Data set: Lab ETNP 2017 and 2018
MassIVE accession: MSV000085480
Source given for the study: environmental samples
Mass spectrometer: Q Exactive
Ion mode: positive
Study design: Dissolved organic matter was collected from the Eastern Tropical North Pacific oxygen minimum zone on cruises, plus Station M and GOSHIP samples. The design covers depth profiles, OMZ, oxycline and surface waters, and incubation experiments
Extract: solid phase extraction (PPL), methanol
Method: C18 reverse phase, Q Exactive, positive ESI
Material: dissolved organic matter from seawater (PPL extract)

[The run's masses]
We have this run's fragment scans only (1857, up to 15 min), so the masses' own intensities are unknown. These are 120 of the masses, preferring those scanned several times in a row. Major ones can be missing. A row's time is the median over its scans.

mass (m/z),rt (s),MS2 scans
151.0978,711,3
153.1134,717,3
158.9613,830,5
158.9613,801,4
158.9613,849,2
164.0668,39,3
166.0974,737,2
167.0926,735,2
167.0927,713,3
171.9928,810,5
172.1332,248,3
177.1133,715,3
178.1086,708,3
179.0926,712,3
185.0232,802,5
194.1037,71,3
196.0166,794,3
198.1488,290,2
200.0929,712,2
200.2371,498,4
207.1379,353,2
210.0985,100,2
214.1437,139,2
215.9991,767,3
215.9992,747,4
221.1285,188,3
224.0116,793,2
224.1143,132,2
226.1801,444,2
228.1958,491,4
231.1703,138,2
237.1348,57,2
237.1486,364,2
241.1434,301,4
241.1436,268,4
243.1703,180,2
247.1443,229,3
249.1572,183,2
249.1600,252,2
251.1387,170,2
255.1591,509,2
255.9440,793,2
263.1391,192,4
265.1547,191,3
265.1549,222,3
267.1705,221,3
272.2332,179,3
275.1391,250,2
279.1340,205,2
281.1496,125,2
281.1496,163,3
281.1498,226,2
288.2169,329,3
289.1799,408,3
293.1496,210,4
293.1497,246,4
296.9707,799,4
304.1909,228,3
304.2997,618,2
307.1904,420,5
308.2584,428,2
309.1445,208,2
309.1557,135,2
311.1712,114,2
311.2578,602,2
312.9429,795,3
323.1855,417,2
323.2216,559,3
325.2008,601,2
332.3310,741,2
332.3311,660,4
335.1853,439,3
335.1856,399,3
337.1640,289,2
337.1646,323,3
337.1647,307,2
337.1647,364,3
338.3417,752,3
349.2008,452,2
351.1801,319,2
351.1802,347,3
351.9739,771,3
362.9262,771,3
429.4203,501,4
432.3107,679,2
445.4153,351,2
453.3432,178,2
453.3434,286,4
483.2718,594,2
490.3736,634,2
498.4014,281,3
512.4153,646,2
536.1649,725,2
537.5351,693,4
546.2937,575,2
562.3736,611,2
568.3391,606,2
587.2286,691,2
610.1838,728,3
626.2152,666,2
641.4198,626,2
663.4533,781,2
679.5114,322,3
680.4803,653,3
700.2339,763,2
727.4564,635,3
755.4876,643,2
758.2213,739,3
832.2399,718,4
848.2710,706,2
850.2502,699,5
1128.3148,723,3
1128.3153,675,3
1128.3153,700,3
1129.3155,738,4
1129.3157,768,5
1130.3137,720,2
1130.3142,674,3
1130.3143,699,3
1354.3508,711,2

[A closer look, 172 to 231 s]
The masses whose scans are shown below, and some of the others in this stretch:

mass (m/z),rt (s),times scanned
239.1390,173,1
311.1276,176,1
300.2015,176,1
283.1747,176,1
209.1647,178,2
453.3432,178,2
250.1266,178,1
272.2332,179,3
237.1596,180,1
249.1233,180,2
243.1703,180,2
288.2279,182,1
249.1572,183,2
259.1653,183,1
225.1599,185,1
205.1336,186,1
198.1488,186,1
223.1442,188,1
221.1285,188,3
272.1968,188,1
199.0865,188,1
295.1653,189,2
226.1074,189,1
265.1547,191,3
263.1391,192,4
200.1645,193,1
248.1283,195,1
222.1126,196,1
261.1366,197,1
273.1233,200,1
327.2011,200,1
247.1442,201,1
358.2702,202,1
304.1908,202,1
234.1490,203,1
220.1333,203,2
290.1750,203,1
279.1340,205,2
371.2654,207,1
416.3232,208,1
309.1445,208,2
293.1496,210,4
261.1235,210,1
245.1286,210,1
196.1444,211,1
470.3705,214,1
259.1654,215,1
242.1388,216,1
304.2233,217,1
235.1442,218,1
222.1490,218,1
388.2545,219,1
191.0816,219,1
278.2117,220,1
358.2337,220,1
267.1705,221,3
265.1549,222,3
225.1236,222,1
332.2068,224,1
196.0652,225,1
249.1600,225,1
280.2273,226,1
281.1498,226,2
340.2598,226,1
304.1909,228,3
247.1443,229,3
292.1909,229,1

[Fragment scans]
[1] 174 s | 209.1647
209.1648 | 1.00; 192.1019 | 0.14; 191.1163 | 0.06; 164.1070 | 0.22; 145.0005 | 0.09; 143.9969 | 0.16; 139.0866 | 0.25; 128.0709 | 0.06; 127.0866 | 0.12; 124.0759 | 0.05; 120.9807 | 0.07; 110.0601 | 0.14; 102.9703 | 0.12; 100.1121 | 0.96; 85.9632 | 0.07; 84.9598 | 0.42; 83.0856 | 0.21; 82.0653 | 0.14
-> Composition C12H21N2O+; not identified further. Estimated probability 0.91.
Peak formulas, by exact mass: m/z 82.0653 C5H8N+; m/z 83.0856 C6H11+; m/z 100.1121 C6H14N+; m/z 110.0601 C6H8NO+ loss of C6H13N; m/z 124.0759 C7H10NO+ loss of C5H11N; m/z 127.0866 C6H11N2O+ loss of C6H10; m/z 139.0866 C7H11N2O+ loss of C5H10; m/z 164.1070 C10H14NO+ loss of C2H7N; m/z 209.1648 C12H21N2O+ precursor

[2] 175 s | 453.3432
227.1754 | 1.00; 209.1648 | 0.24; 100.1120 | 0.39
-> Composition C24H45N4O4+; not identified further. Estimated probability 0.91.
Peak formulas, by exact mass: m/z 100.1120 C6H14N+; m/z 209.1648 C12H21N2O+; m/z 227.1754 C12H23N2O2+

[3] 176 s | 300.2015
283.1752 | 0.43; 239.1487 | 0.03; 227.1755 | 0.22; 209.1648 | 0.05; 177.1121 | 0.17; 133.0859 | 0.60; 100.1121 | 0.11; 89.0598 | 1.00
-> [M+NH4]+ of C12H26O7: Hexaethylene glycol, OCCOCCOCCOCCOCCOCCO. Estimated probability 0.93. Likely class: Organooxygen compounds.
Possible structures for C12H26O7 [M+NH4]+ (probability): 0.93 Hexaethylene glycol, OCCOCCOCCOCCOCCOCCO; 0.07 other
Peak formulas, by exact mass: m/z 89.0598 C4H9O2+ from *CCOCCO; m/z 133.0859 C6H13O3+ from *CCOCCOCCO; m/z 283.1752 C12H27O7+ loss of NH3

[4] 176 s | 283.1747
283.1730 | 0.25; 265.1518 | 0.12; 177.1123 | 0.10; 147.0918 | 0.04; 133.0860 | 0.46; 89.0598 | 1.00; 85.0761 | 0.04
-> Elutes with scan 3, and together they fit one molecule, C12H26O7, as [M+NH4]+ there and [M+H]+ here. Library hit: Hexaethylene glycol; C12H26O7; [M+H]+; OCCOCCOCCOCCOCCOCCO. Belongs to Organooxygen compounds.
Peak formulas, by exact mass: m/z 89.0598 C4H9O2+ from *CCOCCO; m/z 133.0860 C6H13O3+ from *CCOCCOCCO; m/z 177.1123 C8H17O4+ from *CCOCCOCCOCCO; m/z 283.1730 C12H27O7+ precursor

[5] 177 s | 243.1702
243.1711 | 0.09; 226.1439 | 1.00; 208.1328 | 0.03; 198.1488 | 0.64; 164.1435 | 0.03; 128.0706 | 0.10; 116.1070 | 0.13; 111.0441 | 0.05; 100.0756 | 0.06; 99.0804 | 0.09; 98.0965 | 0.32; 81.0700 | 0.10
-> Composition C12H23N2O3+; not identified further. Estimated probability 1.00.
Possible structures for C12H22N2O3 [M+H]+ (probability): 0.11 NC(=O)CCCCC(=O)NCCCCCC=O (in silico); 0.89 other
Peak formulas, by exact mass: m/z 81.0700 C6H9+; m/z 98.0965 C6H12N+; m/z 99.0804 C6H11O+; m/z 100.0756 C5H10NO+; m/z 111.0441 C6H7O2+; m/z 116.1070 C6H14NO+; m/z 128.0706 C6H10NO2+; m/z 198.1488 C11H20NO2+ loss of CH3NO; m/z 226.1439 C12H20NO3+ loss of NH3; m/z 243.1711 C12H23N2O3+ precursor

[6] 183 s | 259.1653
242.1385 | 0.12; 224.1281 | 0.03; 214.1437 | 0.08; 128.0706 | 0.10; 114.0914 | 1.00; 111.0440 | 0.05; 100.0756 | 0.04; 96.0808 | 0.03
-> Ion C12H23N2O4+, likely [M+H]+ of C12H22N2O4; structure open. Estimated probability 0.98. Likely class: Fatty Acyls.
Possible structures for C12H22N2O4 [M+H]+ (probability): 0.11 NC(=O)CCCCC(=O)NCCCCCC(=O)O (in silico); 0.89 other
Peak formulas, by exact mass: m/z 100.0756 C5H10NO+; m/z 111.0440 C6H7O2+; m/z 114.0914 C6H12NO+; m/z 128.0706 C6H10NO2+; m/z 214.1437 C11H20NO3+ loss of CH3NO; m/z 242.1385 C12H20NO4+ loss of NH3

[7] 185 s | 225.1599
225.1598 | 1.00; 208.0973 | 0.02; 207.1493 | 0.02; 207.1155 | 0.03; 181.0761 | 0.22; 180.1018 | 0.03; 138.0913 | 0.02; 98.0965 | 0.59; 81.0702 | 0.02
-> Composition C12H21N2O2+; not identified further. Estimated probability 0.98.
Peak formulas, by exact mass: m/z 98.0965 C6H12N+; m/z 180.1018 C10H14NO2+ loss of C2H7N; m/z 207.1493 C12H19N2O+ loss of H2O; m/z 225.1598 C12H21N2O2+ precursor

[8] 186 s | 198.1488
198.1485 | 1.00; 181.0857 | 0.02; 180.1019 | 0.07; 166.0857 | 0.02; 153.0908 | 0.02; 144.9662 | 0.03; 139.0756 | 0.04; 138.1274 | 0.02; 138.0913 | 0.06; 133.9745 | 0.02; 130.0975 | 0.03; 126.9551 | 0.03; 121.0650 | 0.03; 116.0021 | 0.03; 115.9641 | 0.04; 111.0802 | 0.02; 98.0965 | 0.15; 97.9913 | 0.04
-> Composition C11H20NO2+; not identified further. Estimated probability 0.98.
Peak formulas, by exact mass: m/z 98.0965 C6H12N+; m/z 111.0802 C7H11O+ loss of C4H9NO; m/z 121.0650 C8H9O+; m/z 138.0913 C8H12NO+ loss of C3H8O; m/z 138.1274 C9H16N+ loss of C2H4O2; m/z 139.0756 C8H11O2+ loss of C3H9N; m/z 153.0908 C9H13O2+ loss of C2H7N; m/z 198.1485 C11H20NO2+ precursor

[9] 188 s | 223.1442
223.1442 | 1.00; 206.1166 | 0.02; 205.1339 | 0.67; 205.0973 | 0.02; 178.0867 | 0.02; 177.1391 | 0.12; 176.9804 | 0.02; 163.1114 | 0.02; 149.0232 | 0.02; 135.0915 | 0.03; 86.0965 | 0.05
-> Composition C12H19N2O2+; not identified further. Estimated probability 0.99.
Peak formulas, by exact mass: m/z 86.0965 C5H12N+; m/z 135.0915 C8H11N2+ loss of C4H8O2; m/z 177.1391 C11H17N2+ loss of CH2O2; m/z 205.1339 C12H17N2O+ loss of H2O; m/z 223.1442 C12H19N2O2+ precursor

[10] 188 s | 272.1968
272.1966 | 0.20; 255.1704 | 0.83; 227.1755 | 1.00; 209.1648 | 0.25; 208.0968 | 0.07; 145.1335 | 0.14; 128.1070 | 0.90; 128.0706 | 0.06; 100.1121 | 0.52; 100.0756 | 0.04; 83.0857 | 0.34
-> Composition C13H26N3O3+; not identified further. Estimated probability 0.96. Likely class: Carboxylic acids and derivatives.
Peak formulas, by exact mass: m/z 83.0857 C6H11+; m/z 100.0756 C5H10NO+; m/z 100.1121 C6H14N+; m/z 128.0706 C6H10NO2+; m/z 128.1070 C7H14NO+; m/z 145.1335 C7H17N2O+; m/z 209.1648 C12H21N2O+ loss of CH5NO2; m/z 227.1755 C12H23N2O2+ loss of CH3NO; m/z 255.1704 C13H23N2O3+ loss of NH3; m/z 272.1966 C13H26N3O3+ precursor

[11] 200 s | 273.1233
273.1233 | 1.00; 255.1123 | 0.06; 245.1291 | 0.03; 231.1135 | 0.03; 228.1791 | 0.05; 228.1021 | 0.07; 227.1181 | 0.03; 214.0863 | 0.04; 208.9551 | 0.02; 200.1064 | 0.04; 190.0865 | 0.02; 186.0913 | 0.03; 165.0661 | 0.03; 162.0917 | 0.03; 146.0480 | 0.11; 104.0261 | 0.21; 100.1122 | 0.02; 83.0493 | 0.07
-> Composition C15H17N2O3+; not identified further. Estimated probability 1.00.
Peak formulas, by exact mass: m/z 83.0493 C5H7O+; m/z 104.0261 C7H4O+•; m/z 146.0480 C8H6N2O+•; m/z 162.0917 C10H12NO+; m/z 165.0661 C8H9N2O2+; m/z 186.0913 C12H12NO+ loss of C3H5NO2; m/z 190.0865 C11H12NO2+ loss of C4H5NO; m/z 200.1064 C13H14NO+ loss of C2H3NO2; m/z 214.0863 C13H12NO2+ loss of C2H5NO; m/z 227.1181 C14H15N2O+ loss of CH2O2; m/z 228.1021 C14H14NO2+ loss of CH3NO; m/z 231.1135 C13H15N2O2+ loss of C2H2O; m/z 245.1291 C14H17N2O2+ loss of CO; m/z 255.1123 C15H15N2O2+ loss of H2O; m/z 273.1233 C15H17N2O3+ precursor

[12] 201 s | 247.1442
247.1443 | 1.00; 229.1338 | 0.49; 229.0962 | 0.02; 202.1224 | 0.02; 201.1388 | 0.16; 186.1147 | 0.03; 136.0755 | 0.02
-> Composition C14H19N2O2+; not identified further. Estimated probability 1.00.
Peak formulas, by exact mass: m/z 201.1388 C13H17N2+ loss of CH2O2; m/z 202.1224 C13H16NO+ loss of CH3NO; m/z 229.1338 C14H17N2O+ loss of H2O; m/z 247.1443 C14H19N2O2+ precursor

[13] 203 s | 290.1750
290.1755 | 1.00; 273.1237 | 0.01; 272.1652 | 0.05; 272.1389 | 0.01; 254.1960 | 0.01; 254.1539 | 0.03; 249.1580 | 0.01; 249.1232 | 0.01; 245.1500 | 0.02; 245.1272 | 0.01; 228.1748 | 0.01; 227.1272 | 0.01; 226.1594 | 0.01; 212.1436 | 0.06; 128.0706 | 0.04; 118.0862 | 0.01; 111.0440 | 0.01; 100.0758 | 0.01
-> Composition C17H24NO3+; not identified further. Estimated probability 0.99.
Peak formulas, by exact mass: m/z 100.0758 C5H10NO+; m/z 111.0440 C6H7O2+; m/z 118.0862 C5H12NO2+; m/z 128.0706 C6H10NO2+; m/z 212.1436 C15H18N+ loss of C2H6O3; m/z 226.1594 C16H20N+ loss of CH2O2 + H2O; m/z 228.1748 C16H22N+ loss of CH2O3; m/z 254.1539 C17H20NO+ loss of 2 H2O; m/z 272.1652 C17H22NO2+ loss of H2O; m/z 290.1755 C17H24NO3+ precursor

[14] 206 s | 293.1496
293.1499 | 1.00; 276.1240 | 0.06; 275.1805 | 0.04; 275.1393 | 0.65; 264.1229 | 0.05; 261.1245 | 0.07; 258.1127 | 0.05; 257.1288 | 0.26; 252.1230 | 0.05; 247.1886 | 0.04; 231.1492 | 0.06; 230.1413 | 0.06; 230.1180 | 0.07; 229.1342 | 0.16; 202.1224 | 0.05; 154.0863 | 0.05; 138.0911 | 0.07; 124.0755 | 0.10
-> Composition C15H21N2O4+; not identified further. Estimated probability 1.00.
Peak formulas, by exact mass: m/z 124.0755 C7H10NO+; m/z 138.0911 C8H12NO+; m/z 154.0863 C8H12NO2+; m/z 202.1224 C13H16NO+ loss of C2H5NO3; m/z 229.1342 C14H17N2O+ loss of CH2O2 + H2O; m/z 230.1180 C14H16NO2+ loss of CH5NO2; m/z 231.1492 C14H19N2O+ loss of CH2O3; m/z 252.1230 C13H18NO4+ loss of C2H3N; m/z 257.1288 C15H17N2O2+ loss of 2 H2O; m/z 258.1127 C15H16NO3+ loss of H2O + NH3; m/z 264.1229 C14H18NO4+ loss of CH3N; m/z 275.1393 C15H19N2O3+ loss of H2O; m/z 276.1240 C15H18NO4+ loss of NH3; m/z 293.1499 C15H21N2O4+ precursor

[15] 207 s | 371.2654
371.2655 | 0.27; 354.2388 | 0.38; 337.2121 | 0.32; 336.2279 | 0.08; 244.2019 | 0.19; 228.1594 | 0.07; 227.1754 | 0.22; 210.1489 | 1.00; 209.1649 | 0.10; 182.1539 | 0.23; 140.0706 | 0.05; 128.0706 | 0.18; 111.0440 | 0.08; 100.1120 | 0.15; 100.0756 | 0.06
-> Composition C18H35N4O4+; not identified further. Estimated probability 1.00.
Peak formulas, by exact mass: m/z 100.0756 C5H10NO+; m/z 100.1120 C6H14N+; m/z 111.0440 C6H7O2+; m/z 128.0706 C6H10NO2+; m/z 140.0706 C7H10NO2+; m/z 182.1539 C11H20NO+; m/z 209.1649 C12H21N2O+; m/z 210.1489 C12H20NO2+; m/z 227.1754 C12H23N2O2+; m/z 228.1594 C12H22NO3+; m/z 244.2019 C12H26N3O2+; m/z 336.2279 C18H30N3O3+ loss of H2O + NH3; m/z 354.2388 C18H32N3O4+ loss of NH3; m/z 371.2655 C18H35N4O4+ precursor

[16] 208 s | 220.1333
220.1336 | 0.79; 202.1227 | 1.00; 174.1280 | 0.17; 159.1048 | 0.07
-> Ion C13H18NO2+, likely [M+H]+ of C13H17NO2; structure open. Estimated probability 0.94.
Peak formulas, by exact mass: m/z 174.1280 C12H16N+ loss of CH2O2; m/z 202.1227 C13H16NO+ loss of H2O; m/z 220.1336 C13H18NO2+ precursor

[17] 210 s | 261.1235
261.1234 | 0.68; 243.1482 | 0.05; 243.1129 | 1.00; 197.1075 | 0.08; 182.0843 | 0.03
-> Composition C14H17N2O3+; not identified further. Estimated probability 1.00.
Peak formulas, by exact mass: m/z 197.1075 C13H13N2+ loss of CH2O2 + H2O; m/z 243.1129 C14H15N2O2+ loss of H2O; m/z 261.1234 C14H17N2O3+ precursor

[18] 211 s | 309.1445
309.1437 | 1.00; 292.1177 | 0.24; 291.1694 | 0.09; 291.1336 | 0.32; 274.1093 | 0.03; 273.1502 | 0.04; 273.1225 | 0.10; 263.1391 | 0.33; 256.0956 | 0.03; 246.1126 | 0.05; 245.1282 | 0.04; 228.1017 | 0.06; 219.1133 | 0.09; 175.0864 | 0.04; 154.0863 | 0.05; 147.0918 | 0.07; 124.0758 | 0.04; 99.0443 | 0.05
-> Composition C15H21N2O5+; not identified further. Estimated probability 0.99.
Peak formulas, by exact mass: m/z 99.0443 C5H7O2+; m/z 124.0758 C7H10NO+; m/z 147.0918 C9H11N2+; m/z 154.0863 C8H12NO2+; m/z 175.0864 C10H11N2O+; m/z 219.1133 C12H15N2O2+ loss of C3H6O3; m/z 228.1017 C14H14NO2+; m/z 245.1282 C14H17N2O2+ loss of CH2O2 + H2O; m/z 246.1126 C14H16NO3+ loss of CH5NO2; m/z 263.1391 C14H19N2O3+ loss of CH2O2; m/z 273.1225 C15H17N2O3+ loss of 2 H2O; m/z 291.1336 C15H19N2O4+ loss of H2O; m/z 292.1177 C15H18NO5+ loss of NH3; m/z 309.1437 C15H21N2O5+ precursor

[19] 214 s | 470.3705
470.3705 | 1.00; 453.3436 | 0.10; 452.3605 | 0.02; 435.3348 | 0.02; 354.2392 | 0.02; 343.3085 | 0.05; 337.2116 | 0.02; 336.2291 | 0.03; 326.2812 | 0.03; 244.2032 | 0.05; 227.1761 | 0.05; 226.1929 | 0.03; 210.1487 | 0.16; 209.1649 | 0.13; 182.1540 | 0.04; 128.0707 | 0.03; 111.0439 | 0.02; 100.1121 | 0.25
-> Ion C24H48N5O4+, likely [M+H]+ of C24H47N5O4; structure open. Estimated probability 0.99.
Peak formulas, by exact mass: m/z 100.1121 C6H14N+; m/z 111.0439 C6H7O2+; m/z 128.0707 C6H10NO2+; m/z 182.1540 C11H20NO+; m/z 209.1649 C12H21N2O+; m/z 210.1487 C12H20NO2+; m/z 227.1761 C12H23N2O2+; m/z 336.2291 C20H32O4+•; m/z 354.2392 C18H32N3O4+; m/z 452.3605 C24H46N5O3+ loss of H2O; m/z 453.3436 C24H45N4O4+ loss of NH3; m/z 470.3705 C24H48N5O4+ precursor

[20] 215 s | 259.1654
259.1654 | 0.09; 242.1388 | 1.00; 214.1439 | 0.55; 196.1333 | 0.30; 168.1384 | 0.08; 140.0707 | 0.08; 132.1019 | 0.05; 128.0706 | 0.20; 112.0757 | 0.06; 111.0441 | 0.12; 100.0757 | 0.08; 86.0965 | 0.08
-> Composition C12H23N2O4+; not identified further. Estimated probability 1.00. Likely class: Carboxylic acids and derivatives.
Peak formulas, by exact mass: m/z 86.0965 C5H12N+; m/z 100.0757 C5H10NO+; m/z 111.0441 C6H7O2+; m/z 112.0757 C6H10NO+; m/z 128.0706 C6H10NO2+; m/z 132.1019 C6H14NO2+; m/z 140.0707 C7H10NO2+; m/z 168.1384 C10H18NO+ loss of C2H5NO3; m/z 196.1333 C11H18NO2+ loss of CH5NO2; m/z 214.1439 C11H20NO3+ loss of CH3NO; m/z 242.1388 C12H20NO4+ loss of NH3; m/z 259.1654 C12H23N2O4+ precursor

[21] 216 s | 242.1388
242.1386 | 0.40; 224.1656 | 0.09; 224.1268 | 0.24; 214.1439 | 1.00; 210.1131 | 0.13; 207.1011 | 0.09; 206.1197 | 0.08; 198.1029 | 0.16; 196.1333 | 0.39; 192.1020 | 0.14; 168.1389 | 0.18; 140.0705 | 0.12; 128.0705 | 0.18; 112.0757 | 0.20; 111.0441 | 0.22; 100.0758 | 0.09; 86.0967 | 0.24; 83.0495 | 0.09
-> Composition C12H20NO4+; not identified further. Estimated probability 1.00.
Peak formulas, by exact mass: m/z 83.0495 C5H7O+; m/z 86.0967 C5H12N+; m/z 100.0758 C5H10NO+; m/z 111.0441 C6H7O2+; m/z 112.0757 C6H10NO+; m/z 128.0705 C6H10NO2+; m/z 140.0705 C7H10NO2+; m/z 168.1389 C10H18NO+ loss of C2H2O3; m/z 192.1020 C11H14NO2+; m/z 196.1333 C11H18NO2+ loss of CH2O2; m/z 207.1011 C12H15O3+ loss of H2O + NH3; m/z 210.1131 C11H16NO3+ loss of CH4O; m/z 214.1439 C11H20NO3+ loss of CO; m/z 242.1386 C12H20NO4+ precursor

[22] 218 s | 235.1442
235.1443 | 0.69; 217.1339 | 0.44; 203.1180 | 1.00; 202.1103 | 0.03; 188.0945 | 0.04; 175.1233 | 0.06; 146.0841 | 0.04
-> Ion C13H19N2O2+, likely [M+H]+ of C13H18N2O2; structure open. Estimated probability 0.74.
Peak formulas, by exact mass: m/z 175.1233 C11H15N2+ loss of C2H4O2; m/z 203.1180 C12H15N2O+ loss of CH4O; m/z 217.1339 C13H17N2O+ loss of H2O; m/z 235.1443 C13H19N2O2+ precursor

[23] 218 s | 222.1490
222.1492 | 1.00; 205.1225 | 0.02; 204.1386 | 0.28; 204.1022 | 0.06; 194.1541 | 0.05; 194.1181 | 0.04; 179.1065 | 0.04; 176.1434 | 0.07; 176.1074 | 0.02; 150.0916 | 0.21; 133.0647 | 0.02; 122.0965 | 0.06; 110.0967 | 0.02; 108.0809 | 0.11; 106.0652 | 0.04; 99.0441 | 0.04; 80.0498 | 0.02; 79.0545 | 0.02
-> Composition C13H20NO2+; not identified further. Estimated probability 1.00.
Peak formulas, by exact mass: m/z 79.0545 C6H7+; m/z 80.0498 C5H6N+; m/z 99.0441 C5H7O2+; m/z 106.0652 C7H8N+; m/z 108.0809 C7H10N+; m/z 110.0967 C7H12N+; m/z 122.0965 C8H12N+; m/z 133.0647 C9H9O+ loss of C4H11NO; m/z 150.0916 C9H12NO+ loss of C4H8O; m/z 176.1074 C11H14NO+ loss of C2H6O; m/z 176.1434 C12H18N+ loss of CH2O2; m/z 179.1065 C11H15O2+ loss of C2H5N; m/z 194.1181 C11H16NO2+ loss of C2H4; m/z 194.1541 C12H20NO+ loss of CO; m/z 204.1386 C13H18NO+ loss of H2O; m/z 205.1225 C13H17O2+ loss of NH3; m/z 222.1492 C13H20NO2+ precursor

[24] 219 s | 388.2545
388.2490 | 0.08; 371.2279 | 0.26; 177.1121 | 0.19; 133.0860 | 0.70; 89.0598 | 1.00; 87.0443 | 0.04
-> [M+NH4]+ of C16H34O9: Octaethylene glycol, OCCOCCOCCOCCOCCOCCOCCOCCO. Estimated probability 0.90. Likely class: Organooxygen compounds.
Possible structures for C16H34O9 [M+NH4]+ (probability): 0.90 Octaethylene glycol, OCCOCCOCCOCCOCCOCCOCCOCCO; 0.10 other
Peak formulas, by exact mass: m/z 87.0443 C4H7O2+; m/z 89.0598 C4H9O2+ from *CCOCCO; m/z 133.0860 C6H13O3+ from *CCOCCOCCO; m/z 177.1121 C8H17O4+ from *CCOCCOCCOCCO; m/z 371.2279 C16H35O9+ loss of NH3

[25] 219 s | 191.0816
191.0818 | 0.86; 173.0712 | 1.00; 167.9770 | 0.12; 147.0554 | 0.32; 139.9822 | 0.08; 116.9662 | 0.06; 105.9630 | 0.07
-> Composition C10H11N2O2+; not identified further. Estimated probability 1.00.
Possible structures for C10H10N2O2 [M+H]+ (probability): 0.10 3-(2-Hydroxyethyl)quinazolin-4(3H)-one, O=c1c2ccccc2ncn1CCO; 0.90 other
Peak formulas, by exact mass: m/z 147.0554 C8H7N2O+ loss of C2H4O; m/z 173.0712 C10H9N2O+ loss of H2O; m/z 191.0818 C10H11N2O2+ precursor

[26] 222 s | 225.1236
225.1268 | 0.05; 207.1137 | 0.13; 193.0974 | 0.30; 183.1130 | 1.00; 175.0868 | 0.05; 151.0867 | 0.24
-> Ion C11H17N2O3+, likely [M+H]+ of C11H16N2O3; structure open. Estimated probability 0.87.
Peak formulas, by exact mass: m/z 151.0867 C8H11N2O+ loss of C3H6O2; m/z 175.0868 C10H11N2O+; m/z 183.1130 C9H15N2O2+ loss of C2H2O; m/z 193.0974 C10H13N2O2+ loss of CH4O; m/z 207.1137 C11H15N2O2+ loss of H2O

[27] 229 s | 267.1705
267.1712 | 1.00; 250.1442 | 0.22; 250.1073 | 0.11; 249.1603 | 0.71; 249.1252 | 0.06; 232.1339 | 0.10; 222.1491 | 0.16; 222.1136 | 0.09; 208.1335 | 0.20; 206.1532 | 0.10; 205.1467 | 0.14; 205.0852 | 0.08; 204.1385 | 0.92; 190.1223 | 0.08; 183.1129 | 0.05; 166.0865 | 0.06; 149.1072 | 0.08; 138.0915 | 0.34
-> Composition C14H23N2O3+; not identified further. Estimated probability 1.00.
Peak formulas, by exact mass: m/z 138.0915 C8H12NO+; m/z 149.1072 C9H13N2+; m/z 166.0865 C9H12NO2+; m/z 183.1129 C9H15N2O2+ loss of C5H8O; m/z 190.1223 C12H16NO+ loss of C2H7NO2; m/z 204.1385 C13H18NO+ loss of CH5NO2; m/z 205.1467 C13H19NO+•; m/z 206.1532 C13H20NO+ loss of CH3NO2; m/z 208.1335 C12H18NO2+ loss of C2H5NO; m/z 222.1491 C13H20NO2+ loss of CH3NO; m/z 232.1339 C14H18NO2+ loss of H2O + NH3; m/z 249.1603 C14H21N2O2+ loss of H2O; m/z 250.1442 C14H20NO3+ loss of NH3; m/z 267.1712 C14H23N2O3+ precursor

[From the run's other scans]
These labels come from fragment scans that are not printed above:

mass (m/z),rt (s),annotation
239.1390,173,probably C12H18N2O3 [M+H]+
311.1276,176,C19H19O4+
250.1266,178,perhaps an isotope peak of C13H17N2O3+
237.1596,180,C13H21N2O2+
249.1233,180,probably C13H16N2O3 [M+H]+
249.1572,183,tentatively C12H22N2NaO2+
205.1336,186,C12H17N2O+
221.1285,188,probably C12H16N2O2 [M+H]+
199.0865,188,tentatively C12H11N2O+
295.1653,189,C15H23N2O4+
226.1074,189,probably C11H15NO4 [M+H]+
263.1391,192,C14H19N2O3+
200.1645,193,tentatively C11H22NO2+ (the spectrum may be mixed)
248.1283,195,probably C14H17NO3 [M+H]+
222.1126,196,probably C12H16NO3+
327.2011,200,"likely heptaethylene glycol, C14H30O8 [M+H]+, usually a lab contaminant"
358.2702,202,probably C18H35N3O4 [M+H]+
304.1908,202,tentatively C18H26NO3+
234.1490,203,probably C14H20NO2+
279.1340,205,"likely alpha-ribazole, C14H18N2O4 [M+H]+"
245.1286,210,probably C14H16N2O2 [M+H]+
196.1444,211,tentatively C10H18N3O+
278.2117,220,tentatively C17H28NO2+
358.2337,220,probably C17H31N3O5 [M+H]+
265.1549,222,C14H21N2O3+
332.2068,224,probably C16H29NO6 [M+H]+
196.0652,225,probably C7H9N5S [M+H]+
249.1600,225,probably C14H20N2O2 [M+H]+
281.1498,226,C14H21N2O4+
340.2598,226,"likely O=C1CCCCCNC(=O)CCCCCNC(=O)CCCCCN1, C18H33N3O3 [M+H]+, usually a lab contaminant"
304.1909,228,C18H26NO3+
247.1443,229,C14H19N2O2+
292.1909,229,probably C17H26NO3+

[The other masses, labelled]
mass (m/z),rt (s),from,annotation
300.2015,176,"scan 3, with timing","probably [M+NH4]+ of the molecule that gives 283.1747 (putatively Hexaethylene glycol), usually a lab contaminant"
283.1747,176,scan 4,"putatively Hexaethylene glycol, C12H26O7 [M+H]+, usually a lab contaminant"
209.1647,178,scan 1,C12H21N2O+
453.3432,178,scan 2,C24H45N4O4+
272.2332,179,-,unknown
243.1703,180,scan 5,C12H23N2O3+
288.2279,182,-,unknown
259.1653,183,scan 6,probably C12H22N2O4 [M+H]+
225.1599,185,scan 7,C12H21N2O2+
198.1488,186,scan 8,C11H20NO2+
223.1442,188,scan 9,C12H19N2O2+
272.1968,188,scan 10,C13H26N3O3+
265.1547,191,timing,probably [M+NH4]+ of the molecule that gives 248.1283 (C14H17NO3)
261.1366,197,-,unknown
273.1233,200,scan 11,C15H17N2O3+
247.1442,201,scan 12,C14H19N2O2+
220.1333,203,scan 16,probably C13H17NO2 [M+H]+
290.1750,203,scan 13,C17H24NO3+
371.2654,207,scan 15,C18H35N4O4+
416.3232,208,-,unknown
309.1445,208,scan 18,C15H21N2O5+
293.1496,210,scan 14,C15H21N2O4+
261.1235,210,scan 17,C14H17N2O3+
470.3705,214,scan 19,probably C24H47N5O4 [M+H]+
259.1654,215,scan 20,C12H23N2O4+
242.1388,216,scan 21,C12H20NO4+
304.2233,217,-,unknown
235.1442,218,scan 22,probably C13H18N2O2 [M+H]+
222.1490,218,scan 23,C13H20NO2+
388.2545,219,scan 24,"Octaethylene glycol, C16H34O9 [M+NH4]+, usually a lab contaminant"
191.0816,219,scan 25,C10H11N2O2+
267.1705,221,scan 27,C14H23N2O3+
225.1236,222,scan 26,probably C11H16N2O3 [M+H]+
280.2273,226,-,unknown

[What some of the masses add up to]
- At 176 s, 2 masses probably come from one molecule, putatively Hexaethylene glycol (C12H26O7), usually a lab contaminant: 283.1747 [M+H]+ and 300.2015 [M+NH4]+.
- At 195 s, 2 masses probably come from one molecule, C14H17NO3: 248.1283 [M+H]+ and 265.1547 [M+NH4]+.